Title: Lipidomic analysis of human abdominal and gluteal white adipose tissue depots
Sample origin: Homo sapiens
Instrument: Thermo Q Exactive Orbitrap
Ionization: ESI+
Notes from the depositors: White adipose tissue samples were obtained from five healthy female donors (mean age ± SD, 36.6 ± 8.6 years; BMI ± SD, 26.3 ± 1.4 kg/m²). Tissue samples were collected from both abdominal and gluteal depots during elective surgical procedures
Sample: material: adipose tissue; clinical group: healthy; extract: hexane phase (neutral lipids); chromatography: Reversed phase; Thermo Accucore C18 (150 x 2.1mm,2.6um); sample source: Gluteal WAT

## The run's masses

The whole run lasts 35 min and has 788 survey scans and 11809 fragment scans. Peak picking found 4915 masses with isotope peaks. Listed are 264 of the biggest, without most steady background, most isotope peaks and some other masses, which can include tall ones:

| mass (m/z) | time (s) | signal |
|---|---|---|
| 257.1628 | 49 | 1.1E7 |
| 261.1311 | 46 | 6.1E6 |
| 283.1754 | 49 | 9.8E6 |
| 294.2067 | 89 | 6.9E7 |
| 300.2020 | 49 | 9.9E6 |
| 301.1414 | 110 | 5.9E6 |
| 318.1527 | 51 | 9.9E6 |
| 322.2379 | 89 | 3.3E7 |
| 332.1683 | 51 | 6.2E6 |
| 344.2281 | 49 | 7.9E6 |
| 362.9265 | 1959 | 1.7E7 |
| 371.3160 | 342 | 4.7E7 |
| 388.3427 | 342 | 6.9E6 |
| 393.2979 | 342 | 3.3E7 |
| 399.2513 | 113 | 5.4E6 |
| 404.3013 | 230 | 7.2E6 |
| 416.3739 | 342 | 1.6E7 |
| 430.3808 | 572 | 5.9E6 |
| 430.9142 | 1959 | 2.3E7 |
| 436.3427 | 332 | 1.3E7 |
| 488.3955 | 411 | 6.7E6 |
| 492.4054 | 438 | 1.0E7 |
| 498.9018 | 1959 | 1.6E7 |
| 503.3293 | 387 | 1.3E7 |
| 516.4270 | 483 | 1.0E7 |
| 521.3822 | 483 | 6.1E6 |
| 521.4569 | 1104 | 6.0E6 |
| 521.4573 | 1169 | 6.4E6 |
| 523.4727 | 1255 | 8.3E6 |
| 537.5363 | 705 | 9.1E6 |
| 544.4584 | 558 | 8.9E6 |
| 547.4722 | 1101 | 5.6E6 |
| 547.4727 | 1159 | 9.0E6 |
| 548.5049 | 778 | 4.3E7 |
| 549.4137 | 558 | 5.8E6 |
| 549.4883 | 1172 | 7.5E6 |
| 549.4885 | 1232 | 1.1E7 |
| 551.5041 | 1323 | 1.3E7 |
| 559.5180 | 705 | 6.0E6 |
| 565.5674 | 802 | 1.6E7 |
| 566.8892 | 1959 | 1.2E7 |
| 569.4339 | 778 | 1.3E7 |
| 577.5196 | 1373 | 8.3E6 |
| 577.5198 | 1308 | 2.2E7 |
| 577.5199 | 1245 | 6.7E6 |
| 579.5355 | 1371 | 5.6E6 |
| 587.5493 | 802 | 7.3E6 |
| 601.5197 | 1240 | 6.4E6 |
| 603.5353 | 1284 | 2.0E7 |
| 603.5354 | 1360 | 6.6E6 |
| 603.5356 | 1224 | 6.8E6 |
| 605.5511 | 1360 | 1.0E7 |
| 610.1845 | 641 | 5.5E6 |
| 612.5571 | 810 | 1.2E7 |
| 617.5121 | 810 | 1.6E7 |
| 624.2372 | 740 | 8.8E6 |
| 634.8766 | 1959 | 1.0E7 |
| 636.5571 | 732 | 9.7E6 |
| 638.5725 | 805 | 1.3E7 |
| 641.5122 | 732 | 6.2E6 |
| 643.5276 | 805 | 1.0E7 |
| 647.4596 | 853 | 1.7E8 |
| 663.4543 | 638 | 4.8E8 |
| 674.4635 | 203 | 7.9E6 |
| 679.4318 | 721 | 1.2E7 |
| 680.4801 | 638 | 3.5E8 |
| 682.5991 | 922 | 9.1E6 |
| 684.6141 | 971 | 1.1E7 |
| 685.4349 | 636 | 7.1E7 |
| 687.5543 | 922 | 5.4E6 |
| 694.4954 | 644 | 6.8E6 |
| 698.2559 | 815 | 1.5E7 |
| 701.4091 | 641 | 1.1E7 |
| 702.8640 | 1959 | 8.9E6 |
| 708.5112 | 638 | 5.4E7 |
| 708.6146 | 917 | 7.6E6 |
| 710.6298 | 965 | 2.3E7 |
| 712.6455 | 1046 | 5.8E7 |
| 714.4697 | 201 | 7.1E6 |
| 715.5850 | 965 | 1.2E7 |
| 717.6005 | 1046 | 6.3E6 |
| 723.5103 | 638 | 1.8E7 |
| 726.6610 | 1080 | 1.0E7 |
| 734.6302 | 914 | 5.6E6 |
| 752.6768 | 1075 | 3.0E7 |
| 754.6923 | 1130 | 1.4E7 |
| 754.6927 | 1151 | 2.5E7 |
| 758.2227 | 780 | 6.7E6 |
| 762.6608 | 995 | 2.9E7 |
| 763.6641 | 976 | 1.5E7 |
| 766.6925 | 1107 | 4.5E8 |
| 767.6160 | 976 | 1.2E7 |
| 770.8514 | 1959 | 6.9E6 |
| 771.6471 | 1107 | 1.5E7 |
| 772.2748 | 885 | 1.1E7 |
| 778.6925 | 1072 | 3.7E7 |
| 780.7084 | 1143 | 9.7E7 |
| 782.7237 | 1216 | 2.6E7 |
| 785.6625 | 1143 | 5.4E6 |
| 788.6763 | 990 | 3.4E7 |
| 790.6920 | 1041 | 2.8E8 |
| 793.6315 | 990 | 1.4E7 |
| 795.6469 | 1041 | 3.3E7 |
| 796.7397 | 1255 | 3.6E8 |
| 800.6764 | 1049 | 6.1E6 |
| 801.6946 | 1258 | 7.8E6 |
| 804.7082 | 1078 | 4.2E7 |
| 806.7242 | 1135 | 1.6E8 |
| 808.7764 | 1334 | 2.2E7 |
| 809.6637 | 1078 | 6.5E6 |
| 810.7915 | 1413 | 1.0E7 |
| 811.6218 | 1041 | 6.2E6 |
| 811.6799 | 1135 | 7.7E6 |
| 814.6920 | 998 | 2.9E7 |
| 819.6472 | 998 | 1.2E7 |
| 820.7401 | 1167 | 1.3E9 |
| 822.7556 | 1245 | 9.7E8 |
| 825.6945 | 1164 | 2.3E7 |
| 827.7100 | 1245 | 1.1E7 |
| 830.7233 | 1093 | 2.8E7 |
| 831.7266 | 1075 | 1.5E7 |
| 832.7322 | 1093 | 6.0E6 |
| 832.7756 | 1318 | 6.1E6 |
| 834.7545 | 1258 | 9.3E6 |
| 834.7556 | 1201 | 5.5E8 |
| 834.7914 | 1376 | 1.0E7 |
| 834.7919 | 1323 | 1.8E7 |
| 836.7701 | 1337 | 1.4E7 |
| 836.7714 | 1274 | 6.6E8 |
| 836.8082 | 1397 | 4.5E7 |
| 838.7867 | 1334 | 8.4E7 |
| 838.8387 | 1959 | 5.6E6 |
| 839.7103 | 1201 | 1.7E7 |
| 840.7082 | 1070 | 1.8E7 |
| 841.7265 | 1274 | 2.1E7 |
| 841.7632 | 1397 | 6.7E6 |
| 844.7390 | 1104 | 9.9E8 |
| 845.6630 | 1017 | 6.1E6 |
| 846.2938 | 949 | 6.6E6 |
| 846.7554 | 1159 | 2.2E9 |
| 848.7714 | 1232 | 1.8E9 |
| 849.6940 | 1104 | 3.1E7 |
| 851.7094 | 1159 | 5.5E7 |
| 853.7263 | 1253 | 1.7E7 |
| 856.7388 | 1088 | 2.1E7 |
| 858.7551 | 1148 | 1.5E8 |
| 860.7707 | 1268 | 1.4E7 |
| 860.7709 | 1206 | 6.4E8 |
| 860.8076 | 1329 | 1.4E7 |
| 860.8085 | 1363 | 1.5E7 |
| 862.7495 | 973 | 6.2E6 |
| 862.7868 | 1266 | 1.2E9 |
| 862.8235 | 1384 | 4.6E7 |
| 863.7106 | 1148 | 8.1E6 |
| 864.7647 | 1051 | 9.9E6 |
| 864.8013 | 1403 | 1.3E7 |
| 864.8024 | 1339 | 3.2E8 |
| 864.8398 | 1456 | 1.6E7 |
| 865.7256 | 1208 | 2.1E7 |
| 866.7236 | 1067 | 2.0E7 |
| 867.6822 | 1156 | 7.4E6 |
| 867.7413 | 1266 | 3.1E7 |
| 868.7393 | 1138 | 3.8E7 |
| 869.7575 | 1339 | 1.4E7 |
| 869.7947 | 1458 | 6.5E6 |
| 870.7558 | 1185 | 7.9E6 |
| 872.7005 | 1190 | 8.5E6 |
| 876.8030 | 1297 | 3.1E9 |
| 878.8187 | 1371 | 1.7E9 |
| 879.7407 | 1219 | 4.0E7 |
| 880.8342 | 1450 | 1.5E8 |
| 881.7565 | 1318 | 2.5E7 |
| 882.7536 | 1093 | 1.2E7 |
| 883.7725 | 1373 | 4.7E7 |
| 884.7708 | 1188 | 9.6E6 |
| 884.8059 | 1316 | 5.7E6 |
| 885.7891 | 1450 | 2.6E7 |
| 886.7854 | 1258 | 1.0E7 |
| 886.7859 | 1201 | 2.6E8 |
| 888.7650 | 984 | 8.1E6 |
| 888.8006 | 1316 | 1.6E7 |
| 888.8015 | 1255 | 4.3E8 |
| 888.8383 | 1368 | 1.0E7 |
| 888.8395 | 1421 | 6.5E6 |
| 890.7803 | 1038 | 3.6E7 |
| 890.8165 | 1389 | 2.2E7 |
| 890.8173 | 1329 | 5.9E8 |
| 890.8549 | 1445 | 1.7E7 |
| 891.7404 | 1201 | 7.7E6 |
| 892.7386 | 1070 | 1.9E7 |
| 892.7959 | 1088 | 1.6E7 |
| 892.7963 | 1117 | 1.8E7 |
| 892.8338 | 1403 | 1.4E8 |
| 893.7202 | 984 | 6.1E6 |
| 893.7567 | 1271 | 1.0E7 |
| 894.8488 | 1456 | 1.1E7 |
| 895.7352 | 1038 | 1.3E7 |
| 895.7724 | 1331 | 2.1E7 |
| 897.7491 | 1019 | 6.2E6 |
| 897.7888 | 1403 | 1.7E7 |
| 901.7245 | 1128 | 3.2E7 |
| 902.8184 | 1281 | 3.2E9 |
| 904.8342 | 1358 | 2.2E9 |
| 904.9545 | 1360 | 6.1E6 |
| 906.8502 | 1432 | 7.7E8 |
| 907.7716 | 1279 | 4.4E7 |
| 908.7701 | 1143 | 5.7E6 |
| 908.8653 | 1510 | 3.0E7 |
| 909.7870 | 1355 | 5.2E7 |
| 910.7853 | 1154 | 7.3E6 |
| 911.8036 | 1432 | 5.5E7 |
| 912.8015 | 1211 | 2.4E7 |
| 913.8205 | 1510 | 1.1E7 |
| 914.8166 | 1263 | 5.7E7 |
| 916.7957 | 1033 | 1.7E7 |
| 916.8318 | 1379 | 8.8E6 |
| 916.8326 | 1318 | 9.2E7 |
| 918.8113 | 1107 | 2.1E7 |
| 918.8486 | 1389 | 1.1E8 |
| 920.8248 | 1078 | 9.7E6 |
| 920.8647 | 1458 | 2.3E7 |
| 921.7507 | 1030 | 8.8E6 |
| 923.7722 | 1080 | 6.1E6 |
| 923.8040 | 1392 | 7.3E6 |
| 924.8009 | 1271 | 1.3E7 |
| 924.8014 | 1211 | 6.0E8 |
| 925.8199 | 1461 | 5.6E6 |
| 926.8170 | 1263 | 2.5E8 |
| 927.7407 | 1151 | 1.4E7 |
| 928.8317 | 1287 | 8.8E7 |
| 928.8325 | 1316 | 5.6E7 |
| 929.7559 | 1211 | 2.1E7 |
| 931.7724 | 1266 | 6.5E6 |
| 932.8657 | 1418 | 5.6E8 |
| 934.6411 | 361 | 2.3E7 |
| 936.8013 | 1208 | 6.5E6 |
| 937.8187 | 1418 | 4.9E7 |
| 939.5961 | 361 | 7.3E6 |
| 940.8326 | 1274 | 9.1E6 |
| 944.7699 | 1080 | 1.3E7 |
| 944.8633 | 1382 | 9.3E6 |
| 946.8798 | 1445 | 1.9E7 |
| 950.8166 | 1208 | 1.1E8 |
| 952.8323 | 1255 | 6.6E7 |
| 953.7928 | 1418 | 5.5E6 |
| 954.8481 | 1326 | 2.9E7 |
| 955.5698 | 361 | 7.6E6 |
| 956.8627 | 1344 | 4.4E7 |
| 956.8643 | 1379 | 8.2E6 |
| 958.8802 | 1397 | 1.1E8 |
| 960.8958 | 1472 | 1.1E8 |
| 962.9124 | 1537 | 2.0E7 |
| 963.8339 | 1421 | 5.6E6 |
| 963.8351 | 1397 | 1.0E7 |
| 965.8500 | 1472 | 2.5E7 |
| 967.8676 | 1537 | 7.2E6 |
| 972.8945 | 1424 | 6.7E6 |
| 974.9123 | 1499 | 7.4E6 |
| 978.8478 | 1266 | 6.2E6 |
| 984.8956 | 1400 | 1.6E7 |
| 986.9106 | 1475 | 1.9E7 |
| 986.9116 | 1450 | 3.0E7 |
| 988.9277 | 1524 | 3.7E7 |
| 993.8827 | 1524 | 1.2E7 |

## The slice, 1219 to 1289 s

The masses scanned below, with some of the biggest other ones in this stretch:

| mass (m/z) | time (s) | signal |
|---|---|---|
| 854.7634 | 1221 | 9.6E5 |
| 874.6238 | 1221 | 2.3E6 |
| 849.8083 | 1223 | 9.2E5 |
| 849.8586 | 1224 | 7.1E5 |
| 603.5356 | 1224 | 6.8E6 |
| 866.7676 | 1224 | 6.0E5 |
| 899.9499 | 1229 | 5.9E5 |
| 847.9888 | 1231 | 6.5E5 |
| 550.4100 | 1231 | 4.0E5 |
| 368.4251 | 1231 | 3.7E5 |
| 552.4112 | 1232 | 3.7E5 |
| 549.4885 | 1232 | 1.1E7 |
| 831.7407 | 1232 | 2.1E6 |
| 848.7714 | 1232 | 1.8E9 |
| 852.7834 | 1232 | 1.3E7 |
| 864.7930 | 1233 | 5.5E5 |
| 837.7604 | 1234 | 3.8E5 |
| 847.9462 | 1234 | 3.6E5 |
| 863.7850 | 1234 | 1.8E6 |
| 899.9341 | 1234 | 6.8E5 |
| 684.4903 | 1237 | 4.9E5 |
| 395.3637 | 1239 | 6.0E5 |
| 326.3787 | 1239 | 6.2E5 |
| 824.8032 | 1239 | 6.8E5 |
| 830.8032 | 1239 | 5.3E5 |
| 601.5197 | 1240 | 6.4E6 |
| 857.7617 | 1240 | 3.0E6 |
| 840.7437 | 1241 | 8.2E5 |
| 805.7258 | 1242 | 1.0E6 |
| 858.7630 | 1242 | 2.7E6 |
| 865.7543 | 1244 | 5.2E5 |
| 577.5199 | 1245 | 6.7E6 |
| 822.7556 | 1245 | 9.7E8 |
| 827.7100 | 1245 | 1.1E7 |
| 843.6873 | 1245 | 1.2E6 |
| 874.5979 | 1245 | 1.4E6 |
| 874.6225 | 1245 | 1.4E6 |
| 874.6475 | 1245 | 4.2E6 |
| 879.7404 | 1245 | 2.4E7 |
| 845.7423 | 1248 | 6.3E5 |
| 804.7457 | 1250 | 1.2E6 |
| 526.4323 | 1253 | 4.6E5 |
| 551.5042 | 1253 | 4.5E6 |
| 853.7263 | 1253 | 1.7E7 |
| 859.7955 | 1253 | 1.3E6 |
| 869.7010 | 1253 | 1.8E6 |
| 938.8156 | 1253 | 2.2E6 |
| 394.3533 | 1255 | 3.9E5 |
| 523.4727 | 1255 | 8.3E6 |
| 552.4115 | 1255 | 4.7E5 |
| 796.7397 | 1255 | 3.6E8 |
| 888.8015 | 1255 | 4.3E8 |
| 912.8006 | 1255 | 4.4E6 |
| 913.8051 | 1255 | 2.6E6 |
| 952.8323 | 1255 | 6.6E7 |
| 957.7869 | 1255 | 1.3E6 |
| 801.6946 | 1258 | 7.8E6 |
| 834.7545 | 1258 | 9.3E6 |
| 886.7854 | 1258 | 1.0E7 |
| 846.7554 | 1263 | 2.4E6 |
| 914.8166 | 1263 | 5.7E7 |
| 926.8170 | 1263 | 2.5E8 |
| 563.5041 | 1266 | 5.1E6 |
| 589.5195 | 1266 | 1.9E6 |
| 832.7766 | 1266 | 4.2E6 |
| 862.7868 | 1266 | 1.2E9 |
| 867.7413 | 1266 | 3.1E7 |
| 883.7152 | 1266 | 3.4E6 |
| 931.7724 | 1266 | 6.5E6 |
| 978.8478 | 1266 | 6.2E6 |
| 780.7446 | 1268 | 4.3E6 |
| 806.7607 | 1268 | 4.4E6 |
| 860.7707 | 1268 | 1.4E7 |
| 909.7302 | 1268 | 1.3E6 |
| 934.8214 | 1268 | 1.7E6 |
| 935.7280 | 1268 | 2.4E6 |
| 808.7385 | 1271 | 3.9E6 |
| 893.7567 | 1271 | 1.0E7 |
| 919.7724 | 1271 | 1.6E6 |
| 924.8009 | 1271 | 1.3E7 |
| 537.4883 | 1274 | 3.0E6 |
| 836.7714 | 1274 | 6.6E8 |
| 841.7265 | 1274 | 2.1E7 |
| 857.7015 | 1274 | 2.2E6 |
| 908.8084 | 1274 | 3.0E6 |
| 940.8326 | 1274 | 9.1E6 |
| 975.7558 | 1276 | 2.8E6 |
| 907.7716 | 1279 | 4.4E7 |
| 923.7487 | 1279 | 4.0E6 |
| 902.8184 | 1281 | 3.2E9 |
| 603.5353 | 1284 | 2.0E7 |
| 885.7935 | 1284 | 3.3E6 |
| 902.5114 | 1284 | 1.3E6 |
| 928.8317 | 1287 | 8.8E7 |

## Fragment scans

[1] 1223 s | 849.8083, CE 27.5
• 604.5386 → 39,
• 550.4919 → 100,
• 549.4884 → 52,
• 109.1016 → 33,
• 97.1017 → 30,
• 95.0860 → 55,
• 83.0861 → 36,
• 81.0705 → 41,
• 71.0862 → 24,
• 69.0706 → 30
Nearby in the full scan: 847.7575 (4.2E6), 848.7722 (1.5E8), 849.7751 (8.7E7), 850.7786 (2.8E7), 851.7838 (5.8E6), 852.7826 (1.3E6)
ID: Fragments with one fitting formula: 109.1016 C8H13+, 97.1017 C7H13+, 95.0860 C7H11+, 83.0861 C6H11+, 81.0705 C6H9+. The spectrum may be mixed.

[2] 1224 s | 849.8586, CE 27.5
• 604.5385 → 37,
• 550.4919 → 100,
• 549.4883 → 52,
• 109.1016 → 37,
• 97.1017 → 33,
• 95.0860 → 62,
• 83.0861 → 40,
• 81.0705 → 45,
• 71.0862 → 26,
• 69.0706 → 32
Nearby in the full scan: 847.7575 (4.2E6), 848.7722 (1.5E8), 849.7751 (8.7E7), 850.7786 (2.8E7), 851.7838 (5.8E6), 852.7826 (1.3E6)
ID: Fragments with one fitting formula: 109.1016 C8H13+, 97.1017 C7H13+, 95.0860 C7H11+, 83.0861 C6H11+, 81.0705 C6H9+. The spectrum may be mixed.

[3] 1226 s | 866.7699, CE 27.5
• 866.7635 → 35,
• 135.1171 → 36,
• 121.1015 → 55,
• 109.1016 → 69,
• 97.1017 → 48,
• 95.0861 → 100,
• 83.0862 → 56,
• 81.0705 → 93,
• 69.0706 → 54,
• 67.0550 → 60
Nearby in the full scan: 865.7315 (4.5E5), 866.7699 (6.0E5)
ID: Fragments with one fitting formula: 109.1016 C8H13+, 95.0861 C7H11+, 83.0862 C6H11+, 81.0705 C6H9+, 67.0550 C5H7+.

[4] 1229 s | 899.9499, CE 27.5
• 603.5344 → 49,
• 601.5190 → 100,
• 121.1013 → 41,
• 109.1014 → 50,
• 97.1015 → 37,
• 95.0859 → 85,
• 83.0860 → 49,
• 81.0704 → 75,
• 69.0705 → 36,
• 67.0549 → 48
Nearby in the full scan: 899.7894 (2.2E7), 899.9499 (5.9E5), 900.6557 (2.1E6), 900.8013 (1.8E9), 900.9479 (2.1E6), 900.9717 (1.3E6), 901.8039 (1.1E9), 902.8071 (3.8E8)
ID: Fragments with one fitting formula: 109.1014 C8H13+, 95.0859 C7H11+, 83.0860 C6H11+, 81.0704 C6H9+, 67.0549 C5H7+. The spectrum may be mixed.

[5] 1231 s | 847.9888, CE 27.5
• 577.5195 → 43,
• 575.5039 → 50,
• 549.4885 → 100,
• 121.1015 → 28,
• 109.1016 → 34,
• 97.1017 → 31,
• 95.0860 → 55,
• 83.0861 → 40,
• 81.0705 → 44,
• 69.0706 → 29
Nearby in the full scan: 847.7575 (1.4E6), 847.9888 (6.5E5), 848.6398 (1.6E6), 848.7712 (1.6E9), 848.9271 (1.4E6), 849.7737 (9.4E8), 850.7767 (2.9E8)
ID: Fragments with one fitting formula: 109.1016 C8H13+, 97.1017 C7H13+, 95.0860 C7H11+, 83.0861 C6H11+, 81.0705 C6H9+. The spectrum may be mixed.

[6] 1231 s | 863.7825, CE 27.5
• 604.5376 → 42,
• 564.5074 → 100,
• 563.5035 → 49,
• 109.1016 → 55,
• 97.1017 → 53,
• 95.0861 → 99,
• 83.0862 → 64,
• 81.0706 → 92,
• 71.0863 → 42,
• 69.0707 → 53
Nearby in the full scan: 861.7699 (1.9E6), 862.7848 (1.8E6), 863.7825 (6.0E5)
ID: The ion is C53H103N2O6+. This ion alone may not settle the call. Estimated probability 0.98.

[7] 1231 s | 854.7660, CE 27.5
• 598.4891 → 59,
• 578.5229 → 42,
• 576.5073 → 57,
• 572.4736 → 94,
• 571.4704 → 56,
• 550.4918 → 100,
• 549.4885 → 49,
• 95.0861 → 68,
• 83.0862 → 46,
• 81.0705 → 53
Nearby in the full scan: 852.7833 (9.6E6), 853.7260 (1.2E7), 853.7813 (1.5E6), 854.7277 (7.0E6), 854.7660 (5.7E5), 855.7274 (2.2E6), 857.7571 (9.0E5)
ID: Fragments with one fitting formula: 95.0861 C7H11+, 83.0862 C6H11+, 81.0705 C6H9+. The spectrum may be mixed.

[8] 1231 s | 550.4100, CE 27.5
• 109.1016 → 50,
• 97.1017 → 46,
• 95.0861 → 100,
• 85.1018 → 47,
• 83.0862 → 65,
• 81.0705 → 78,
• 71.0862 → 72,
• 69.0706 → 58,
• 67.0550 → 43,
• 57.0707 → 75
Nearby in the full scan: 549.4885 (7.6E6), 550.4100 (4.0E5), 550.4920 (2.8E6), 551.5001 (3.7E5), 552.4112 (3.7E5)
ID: Tentative composition C32H56NO6+. Estimated probability 0.54. The spectrum may be mixed.

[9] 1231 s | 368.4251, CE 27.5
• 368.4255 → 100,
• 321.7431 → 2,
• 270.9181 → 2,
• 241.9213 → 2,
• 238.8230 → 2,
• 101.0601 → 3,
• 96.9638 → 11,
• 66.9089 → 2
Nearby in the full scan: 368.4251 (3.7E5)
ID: Tentative composition C25H54N+.

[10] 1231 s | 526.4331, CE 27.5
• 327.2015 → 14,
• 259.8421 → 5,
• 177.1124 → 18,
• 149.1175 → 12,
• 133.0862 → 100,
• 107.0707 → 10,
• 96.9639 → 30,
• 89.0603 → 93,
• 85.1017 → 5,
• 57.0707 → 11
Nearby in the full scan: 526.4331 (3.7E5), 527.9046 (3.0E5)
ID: Likely formula C27H56O8 ([M+NH4]+, ion C27H60NO8+). Estimated probability 0.88.
Chance of each structure for C27H56O8 [M+NH4]+:
- CCCCCCCCCCCCCOCCOCCOCCOCCOCCOCCOCCO: 23%
- CC(C)CCCCCCCCCCOCCOCCOCCOCCOCCOCCOCCO: 7%
- CCCCCCCCCCCC(C)OCCOCCOCCOCCOCCOCCOCCO (in silico): 4%
- none of these: 66%

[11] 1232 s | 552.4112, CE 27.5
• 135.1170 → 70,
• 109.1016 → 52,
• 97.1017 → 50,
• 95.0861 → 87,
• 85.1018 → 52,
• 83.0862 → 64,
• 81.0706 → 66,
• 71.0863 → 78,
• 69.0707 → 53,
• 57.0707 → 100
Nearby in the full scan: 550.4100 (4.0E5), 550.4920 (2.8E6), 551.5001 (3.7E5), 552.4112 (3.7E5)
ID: Tentative composition C28H58NO9+. The call may need more than this one scan. Estimated probability 0.76.
Chance of each structure for C28H54O9 [M+NH4]+:
- CCCCCCCCCCCCCOCCOCCOCCOCCOCCOC(=O)CCC(=O)OC (in silico): 10%
- none of these: 90%

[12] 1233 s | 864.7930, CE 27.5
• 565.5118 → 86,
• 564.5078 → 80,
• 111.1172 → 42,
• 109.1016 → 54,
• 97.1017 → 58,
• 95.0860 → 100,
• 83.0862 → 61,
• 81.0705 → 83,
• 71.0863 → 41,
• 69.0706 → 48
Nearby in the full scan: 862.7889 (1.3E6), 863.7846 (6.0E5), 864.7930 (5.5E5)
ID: Tentative composition C54H104NO6+.

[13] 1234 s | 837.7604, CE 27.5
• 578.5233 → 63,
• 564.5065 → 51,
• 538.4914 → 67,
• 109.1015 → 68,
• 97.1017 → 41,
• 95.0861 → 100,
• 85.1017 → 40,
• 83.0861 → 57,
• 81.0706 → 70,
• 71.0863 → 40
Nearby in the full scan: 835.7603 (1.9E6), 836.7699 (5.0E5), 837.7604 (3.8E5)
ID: Fragments with one fitting formula: 109.1015 C8H13+, 97.1017 C7H13+, 95.0861 C7H11+, 83.0861 C6H11+, 81.0706 C6H9+.

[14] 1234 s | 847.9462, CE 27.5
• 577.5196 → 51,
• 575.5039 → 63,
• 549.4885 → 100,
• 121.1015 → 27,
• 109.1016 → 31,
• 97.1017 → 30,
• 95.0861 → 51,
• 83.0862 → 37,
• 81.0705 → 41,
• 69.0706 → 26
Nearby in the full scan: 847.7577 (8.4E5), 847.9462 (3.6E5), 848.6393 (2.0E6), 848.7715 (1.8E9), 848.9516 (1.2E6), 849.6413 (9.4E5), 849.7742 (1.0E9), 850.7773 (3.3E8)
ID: Fragments with one fitting formula: 109.1016 C8H13+, 97.1017 C7H13+, 95.0861 C7H11+, 83.0862 C6H11+, 81.0705 C6H9+. The spectrum may be mixed.

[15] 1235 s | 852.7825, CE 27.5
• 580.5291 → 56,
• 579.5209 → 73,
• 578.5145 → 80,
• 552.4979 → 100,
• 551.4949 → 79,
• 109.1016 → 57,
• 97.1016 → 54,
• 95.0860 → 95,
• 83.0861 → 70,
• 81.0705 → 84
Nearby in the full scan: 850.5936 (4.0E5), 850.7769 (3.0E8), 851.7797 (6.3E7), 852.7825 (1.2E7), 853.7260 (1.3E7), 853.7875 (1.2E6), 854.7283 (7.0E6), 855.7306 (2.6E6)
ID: Fragments with one fitting formula: 109.1016 C8H13+, 97.1016 C7H13+, 95.0860 C7H11+, 83.0861 C6H11+, 81.0705 C6H9+.

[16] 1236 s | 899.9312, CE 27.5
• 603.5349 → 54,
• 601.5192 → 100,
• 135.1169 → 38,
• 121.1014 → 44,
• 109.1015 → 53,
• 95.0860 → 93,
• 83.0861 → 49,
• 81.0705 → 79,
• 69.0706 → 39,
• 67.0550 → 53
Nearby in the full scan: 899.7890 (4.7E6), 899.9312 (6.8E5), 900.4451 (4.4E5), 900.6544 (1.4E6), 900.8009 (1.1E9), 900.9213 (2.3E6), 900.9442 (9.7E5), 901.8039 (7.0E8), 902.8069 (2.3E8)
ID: Fragments with one fitting formula: 109.1015 C8H13+, 95.0860 C7H11+, 83.0861 C6H11+, 81.0705 C6H9+, 67.0550 C5H7+. The spectrum may be mixed.

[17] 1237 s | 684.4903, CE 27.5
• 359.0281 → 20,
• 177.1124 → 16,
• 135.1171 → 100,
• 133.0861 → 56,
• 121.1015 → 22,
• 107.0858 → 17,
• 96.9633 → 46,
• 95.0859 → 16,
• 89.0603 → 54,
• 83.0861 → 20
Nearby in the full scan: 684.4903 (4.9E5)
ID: Tentative composition C34H70NO12+. Estimated probability 0.70.
Chance of each structure for C34H66O12 [M+NH4]+:
- CC(C)CC(C)(C#CC(C)(CC(C)C)OCCOCCOCCOCCOCCO)OCCOCCOCCOCCOCCO: 21%
- none of these: 79%

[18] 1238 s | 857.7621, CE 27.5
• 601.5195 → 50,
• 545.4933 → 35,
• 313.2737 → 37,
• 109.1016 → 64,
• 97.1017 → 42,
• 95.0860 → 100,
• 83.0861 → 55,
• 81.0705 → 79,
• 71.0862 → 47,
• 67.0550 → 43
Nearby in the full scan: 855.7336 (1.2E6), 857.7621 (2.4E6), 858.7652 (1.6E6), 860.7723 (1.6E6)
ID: Likely formula C55H100O6 ([M+H]+, ion C55H101O6+). Estimated probability 0.83.

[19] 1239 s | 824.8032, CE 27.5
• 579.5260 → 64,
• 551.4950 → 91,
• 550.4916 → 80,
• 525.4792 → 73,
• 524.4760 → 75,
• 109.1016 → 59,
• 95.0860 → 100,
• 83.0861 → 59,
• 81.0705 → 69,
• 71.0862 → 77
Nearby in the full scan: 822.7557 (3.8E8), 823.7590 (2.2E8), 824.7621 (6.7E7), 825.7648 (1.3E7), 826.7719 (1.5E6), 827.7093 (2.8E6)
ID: Fragments with one fitting formula: 109.1016 C8H13+, 95.0860 C7H11+, 83.0861 C6H11+, 81.0705 C6H9+, 71.0862 C5H11+. The spectrum may be mixed.

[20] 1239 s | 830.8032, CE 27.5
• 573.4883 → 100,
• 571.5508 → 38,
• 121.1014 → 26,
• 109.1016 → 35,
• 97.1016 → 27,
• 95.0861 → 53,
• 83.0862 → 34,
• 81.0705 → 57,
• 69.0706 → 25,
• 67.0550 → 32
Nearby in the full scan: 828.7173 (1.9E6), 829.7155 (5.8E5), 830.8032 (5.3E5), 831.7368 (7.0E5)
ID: Fragments with one fitting formula: 109.1016 C8H13+, 95.0861 C7H11+, 83.0862 C6H11+, 81.0705 C6H9+, 67.0550 C5H7+.

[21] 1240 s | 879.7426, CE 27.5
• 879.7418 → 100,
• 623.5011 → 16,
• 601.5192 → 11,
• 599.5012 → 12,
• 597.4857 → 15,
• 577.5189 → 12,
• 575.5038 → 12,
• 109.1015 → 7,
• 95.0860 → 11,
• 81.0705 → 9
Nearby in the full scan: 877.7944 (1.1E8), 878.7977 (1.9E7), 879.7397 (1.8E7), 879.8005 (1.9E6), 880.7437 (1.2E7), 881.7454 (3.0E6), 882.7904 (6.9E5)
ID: The ion is C55H100NaO6+. Estimated probability 0.97.

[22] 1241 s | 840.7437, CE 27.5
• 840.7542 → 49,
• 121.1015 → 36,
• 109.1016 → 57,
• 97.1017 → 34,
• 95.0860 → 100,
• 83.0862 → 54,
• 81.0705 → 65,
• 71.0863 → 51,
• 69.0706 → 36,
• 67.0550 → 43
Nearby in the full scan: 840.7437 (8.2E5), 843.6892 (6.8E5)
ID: Tentative composition C54H98NO5+. This ion alone may not settle the call. Estimated probability 0.81.

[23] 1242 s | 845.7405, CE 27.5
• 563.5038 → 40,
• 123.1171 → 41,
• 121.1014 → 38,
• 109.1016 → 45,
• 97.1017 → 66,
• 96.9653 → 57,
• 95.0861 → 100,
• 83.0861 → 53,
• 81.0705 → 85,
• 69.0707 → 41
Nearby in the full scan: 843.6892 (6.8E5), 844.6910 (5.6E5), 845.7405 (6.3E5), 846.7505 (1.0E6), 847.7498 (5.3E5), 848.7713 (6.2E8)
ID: Fragments with one fitting formula: 109.1016 C8H13+, 97.1017 C7H13+, 95.0861 C7H11+, 83.0861 C6H11+, 81.0705 C6H9+.

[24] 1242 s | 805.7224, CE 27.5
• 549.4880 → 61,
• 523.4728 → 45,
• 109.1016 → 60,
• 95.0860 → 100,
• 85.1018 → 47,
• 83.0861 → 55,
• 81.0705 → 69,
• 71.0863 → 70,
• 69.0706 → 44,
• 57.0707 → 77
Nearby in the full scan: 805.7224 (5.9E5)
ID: Fragments with one fitting formula: 109.1016 C8H13+, 95.0860 C7H11+, 83.0861 C6H11+, 81.0705 C6H9+, 71.0863 C5H11+.

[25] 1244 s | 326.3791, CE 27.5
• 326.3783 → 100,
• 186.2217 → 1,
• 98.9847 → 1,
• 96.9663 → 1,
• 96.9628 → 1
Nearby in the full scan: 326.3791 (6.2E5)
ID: Tentative composition C22H48N+.

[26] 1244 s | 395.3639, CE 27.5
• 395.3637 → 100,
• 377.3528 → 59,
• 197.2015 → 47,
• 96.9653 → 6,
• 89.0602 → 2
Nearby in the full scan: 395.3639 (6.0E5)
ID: Tentative composition C24H47N2O2+.

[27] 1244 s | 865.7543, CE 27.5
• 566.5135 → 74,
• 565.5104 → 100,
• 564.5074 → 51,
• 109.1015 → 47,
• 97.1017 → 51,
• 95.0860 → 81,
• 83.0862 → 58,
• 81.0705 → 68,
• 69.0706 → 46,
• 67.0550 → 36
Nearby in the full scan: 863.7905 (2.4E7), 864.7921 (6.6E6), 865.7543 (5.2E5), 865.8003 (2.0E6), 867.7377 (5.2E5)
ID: Fragments with one fitting formula: 109.1015 C8H13+, 97.1017 C7H13+, 95.0860 C7H11+, 83.0862 C6H11+, 81.0705 C6H9+. The spectrum may be mixed.

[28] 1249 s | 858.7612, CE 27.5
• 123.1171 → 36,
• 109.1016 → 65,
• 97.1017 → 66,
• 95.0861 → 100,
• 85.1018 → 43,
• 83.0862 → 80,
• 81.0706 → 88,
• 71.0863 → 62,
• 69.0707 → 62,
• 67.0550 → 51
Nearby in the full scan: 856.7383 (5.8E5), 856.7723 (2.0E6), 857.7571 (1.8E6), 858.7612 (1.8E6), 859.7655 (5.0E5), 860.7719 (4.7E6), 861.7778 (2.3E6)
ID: Tentative composition C55H101O6+.

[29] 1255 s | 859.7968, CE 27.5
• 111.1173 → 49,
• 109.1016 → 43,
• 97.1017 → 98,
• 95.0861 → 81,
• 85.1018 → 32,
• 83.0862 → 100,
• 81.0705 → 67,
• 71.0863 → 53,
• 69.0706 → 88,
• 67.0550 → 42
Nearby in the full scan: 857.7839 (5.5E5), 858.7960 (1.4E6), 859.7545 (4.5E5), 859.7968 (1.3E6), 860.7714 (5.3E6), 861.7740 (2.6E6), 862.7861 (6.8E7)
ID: Fragments with one fitting formula: 97.1017 C7H13+, 95.0861 C7H11+, 83.0862 C6H11+, 81.0705 C6H9+, 69.0706 C5H9+.

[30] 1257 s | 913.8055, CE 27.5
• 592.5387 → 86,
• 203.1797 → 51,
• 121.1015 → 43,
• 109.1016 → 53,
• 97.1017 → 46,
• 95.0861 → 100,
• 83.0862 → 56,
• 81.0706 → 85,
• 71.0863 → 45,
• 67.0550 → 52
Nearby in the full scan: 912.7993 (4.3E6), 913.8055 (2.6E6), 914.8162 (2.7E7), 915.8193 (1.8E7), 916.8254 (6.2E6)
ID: Tentative composition C58H106NO6+.

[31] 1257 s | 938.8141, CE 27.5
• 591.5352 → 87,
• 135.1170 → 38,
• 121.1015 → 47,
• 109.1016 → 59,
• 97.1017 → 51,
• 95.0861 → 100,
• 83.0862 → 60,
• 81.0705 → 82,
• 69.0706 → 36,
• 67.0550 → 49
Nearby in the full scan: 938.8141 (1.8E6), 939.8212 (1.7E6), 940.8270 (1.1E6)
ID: Likely formula C60H104O6 ([M+NH4]+, ion C60H108NO6+). Estimated probability 0.93.

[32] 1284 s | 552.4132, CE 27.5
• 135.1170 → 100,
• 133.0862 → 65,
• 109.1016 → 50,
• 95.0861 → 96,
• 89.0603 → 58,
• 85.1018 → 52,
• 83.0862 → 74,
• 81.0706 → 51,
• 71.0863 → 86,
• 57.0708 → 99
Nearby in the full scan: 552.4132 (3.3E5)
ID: Fragments with one fitting formula: 133.0862 C6H13O3+, 95.0861 C7H11+, 89.0603 C4H9O2+, 83.0862 C6H11+, 71.0863 C5H11+. Often a marker: 133.0862 (polyethylene glycol unit), 89.0603 (polyethylene glycol unit); isomers are possible.

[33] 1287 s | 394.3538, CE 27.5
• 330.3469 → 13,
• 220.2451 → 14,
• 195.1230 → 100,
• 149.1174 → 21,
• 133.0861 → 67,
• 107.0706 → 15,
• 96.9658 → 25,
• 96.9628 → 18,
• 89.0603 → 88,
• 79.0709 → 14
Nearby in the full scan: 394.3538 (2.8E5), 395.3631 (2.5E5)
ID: Fragments with one fitting formula: 133.0861 C6H13O3+, 107.0706 C4H11O3+, 89.0603 C4H9O2+. Often a marker: 133.0861 (polyethylene glycol unit), 89.0603 (polyethylene glycol unit); isomers are possible.

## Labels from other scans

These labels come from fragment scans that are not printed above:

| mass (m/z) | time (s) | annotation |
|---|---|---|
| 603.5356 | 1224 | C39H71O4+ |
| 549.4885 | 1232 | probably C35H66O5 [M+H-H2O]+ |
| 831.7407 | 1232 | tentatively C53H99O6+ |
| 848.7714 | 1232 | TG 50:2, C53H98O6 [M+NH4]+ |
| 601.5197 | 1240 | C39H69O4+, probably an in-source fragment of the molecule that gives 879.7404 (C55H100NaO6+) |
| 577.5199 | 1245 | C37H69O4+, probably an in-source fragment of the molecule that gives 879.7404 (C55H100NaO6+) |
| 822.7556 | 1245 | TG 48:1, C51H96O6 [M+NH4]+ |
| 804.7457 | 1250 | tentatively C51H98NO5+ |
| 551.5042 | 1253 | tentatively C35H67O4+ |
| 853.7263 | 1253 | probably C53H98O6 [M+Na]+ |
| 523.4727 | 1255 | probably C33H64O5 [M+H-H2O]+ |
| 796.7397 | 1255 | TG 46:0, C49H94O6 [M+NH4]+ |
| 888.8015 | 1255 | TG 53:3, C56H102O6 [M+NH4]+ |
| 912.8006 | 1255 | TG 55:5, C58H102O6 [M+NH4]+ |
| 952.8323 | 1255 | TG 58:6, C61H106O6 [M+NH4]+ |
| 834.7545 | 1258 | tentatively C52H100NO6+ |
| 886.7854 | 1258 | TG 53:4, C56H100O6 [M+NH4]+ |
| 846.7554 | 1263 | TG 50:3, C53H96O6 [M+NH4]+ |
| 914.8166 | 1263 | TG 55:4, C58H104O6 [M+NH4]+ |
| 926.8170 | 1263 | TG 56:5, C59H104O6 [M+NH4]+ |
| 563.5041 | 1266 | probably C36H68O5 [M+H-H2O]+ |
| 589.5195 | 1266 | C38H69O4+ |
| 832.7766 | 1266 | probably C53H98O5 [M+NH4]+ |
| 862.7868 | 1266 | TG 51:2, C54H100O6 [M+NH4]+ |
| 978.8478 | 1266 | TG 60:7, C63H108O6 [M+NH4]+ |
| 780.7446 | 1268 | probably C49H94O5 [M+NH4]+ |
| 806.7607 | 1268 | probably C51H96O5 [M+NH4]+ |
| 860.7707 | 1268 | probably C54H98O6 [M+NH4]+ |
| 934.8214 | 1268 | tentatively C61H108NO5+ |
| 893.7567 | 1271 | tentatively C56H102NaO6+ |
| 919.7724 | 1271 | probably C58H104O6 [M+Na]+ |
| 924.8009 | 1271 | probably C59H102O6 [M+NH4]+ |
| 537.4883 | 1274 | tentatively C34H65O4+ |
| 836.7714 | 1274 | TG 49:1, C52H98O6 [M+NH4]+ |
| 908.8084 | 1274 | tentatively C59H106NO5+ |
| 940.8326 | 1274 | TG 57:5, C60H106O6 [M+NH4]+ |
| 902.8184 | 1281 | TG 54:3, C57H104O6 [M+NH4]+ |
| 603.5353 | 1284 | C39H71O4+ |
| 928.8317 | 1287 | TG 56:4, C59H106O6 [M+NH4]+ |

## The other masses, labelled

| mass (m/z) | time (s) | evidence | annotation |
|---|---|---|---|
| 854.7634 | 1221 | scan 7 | not assigned |
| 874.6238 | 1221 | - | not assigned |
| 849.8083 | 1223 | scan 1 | not assigned |
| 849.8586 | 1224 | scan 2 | not assigned |
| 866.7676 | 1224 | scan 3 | not assigned |
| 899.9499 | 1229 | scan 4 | not assigned |
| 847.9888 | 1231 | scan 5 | not assigned |
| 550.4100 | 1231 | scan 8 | tentatively C32H56NO6+ (the spectrum may be mixed) |
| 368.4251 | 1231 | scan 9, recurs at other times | tentatively C25H54N+ (perhaps background, or a peak's tail) |
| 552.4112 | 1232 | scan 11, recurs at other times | tentatively C28H58NO9+ (perhaps background, or a peak's tail) |
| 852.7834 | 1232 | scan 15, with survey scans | probably an isotope peak of 848.7714 |
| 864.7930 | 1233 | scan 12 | perhaps an isotope peak of C54H104NO6+ |
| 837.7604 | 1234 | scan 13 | not assigned |
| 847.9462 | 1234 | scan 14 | not assigned |
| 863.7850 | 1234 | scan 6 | probably C53H103N2O6+ |
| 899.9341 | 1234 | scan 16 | not assigned |
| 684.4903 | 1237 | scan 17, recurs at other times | tentatively C34H70NO12+ (perhaps background, or a peak's tail) |
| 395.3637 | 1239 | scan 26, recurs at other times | tentatively C24H47N2O2+ (perhaps background, or a peak's tail) |
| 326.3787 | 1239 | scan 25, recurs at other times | tentatively C22H48N+ (perhaps background, or a peak's tail) |
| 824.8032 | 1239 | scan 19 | not assigned |
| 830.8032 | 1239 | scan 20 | not assigned |
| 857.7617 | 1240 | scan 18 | probably C55H100O6 [M+H]+ |
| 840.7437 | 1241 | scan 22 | tentatively C54H98NO5+ |
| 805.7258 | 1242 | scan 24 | not assigned |
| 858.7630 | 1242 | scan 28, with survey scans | probably an isotope peak of 857.7617 |
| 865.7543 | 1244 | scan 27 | not assigned |
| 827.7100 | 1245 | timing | probably [M+Na]+ of the molecule that gives 822.7556 (TG 48:1) |
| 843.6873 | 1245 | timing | probably [M+K]+ of the molecule that gives 822.7556 (TG 48:1) |
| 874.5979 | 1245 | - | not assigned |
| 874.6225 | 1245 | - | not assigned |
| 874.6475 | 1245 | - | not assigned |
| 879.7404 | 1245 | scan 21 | C55H100NaO6+ |
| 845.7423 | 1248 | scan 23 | not assigned |
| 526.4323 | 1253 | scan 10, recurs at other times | probably C27H56O8 [M+NH4]+ (perhaps background, or a peak's tail) |
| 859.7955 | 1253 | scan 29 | not assigned |
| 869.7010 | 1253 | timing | probably [M+K]+ of the molecule that gives 853.7263 (C53H98O6) |
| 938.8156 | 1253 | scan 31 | probably C60H104O6 [M+NH4]+ |
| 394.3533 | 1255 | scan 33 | not assigned |
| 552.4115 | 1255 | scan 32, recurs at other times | not assigned (perhaps background, or a peak's tail) |
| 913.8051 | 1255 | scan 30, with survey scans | probably an isotope peak of 912.8006 |
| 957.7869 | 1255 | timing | probably [M+Na]+ of the molecule that gives 952.8323 (TG 58:6) |
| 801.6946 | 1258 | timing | probably [M+Na]+ of the molecule that gives 796.7397 (TG 46:0) |
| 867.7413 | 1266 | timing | probably [M+Na]+ of the molecule that gives 862.7868 (TG 51:2) |
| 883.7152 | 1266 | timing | probably [M+K]+ of the molecule that gives 862.7868 (TG 51:2) |
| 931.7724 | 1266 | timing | probably [M+Na]+ of the molecule that gives 926.8170 (TG 56:5) |
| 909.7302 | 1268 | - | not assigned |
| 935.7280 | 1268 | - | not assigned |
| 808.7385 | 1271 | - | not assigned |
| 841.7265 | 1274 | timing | probably [M+Na]+ of the molecule that gives 836.7714 (TG 49:1) |
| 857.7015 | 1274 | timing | probably [M+K]+ of the molecule that gives 836.7714 (TG 49:1) |
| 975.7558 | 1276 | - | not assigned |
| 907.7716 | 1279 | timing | probably [M+Na]+ of the molecule that gives 902.8184 (TG 54:3) |
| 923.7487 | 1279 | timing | probably [M+K]+ of the molecule that gives 902.8184 (TG 54:3) |
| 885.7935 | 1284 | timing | probably [M+H]+ of the molecule that gives 902.8184 (TG 54:3) |
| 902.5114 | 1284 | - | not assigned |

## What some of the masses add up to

- At 1245 s, 3 masses probably come from one molecule, TG 48:1 (C51H96O6): 822.7556 [M+NH4]+, 827.7100 [M+Na]+ and 843.6873 [M+K]+.
- At 1253 s, 2 masses probably come from one molecule, C53H98O6: 853.7263 [M+Na]+ and 869.7010 [M+K]+.
- At 1255 s, 2 masses probably come from one molecule, TG 46:0 (C49H94O6): 796.7397 [M+NH4]+ and 801.6946 [M+Na]+.
- At 1255 s, 2 masses probably come from one molecule, TG 58:6 (C61H106O6): 952.8323 [M+NH4]+ and 957.7869 [M+Na]+.
- At 1263 s, 2 masses probably come from one molecule, TG 56:5 (C59H104O6): 926.8170 [M+NH4]+ and 931.7724 [M+Na]+.
- At 1266 s, 3 masses probably come from one molecule, TG 51:2 (C54H100O6): 862.7868 [M+NH4]+, 867.7413 [M+Na]+ and 883.7152 [M+K]+.
- At 1274 s, 3 masses probably come from one molecule, TG 49:1 (C52H98O6): 836.7714 [M+NH4]+, 841.7265 [M+Na]+ and 857.7015 [M+K]+.
- At 1281 s, 4 masses probably come from one molecule, TG 54:3 (C57H104O6): 902.8184 [M+NH4]+, 885.7935 [M+H]+, 907.7716 [M+Na]+ and 923.7487 [M+K]+.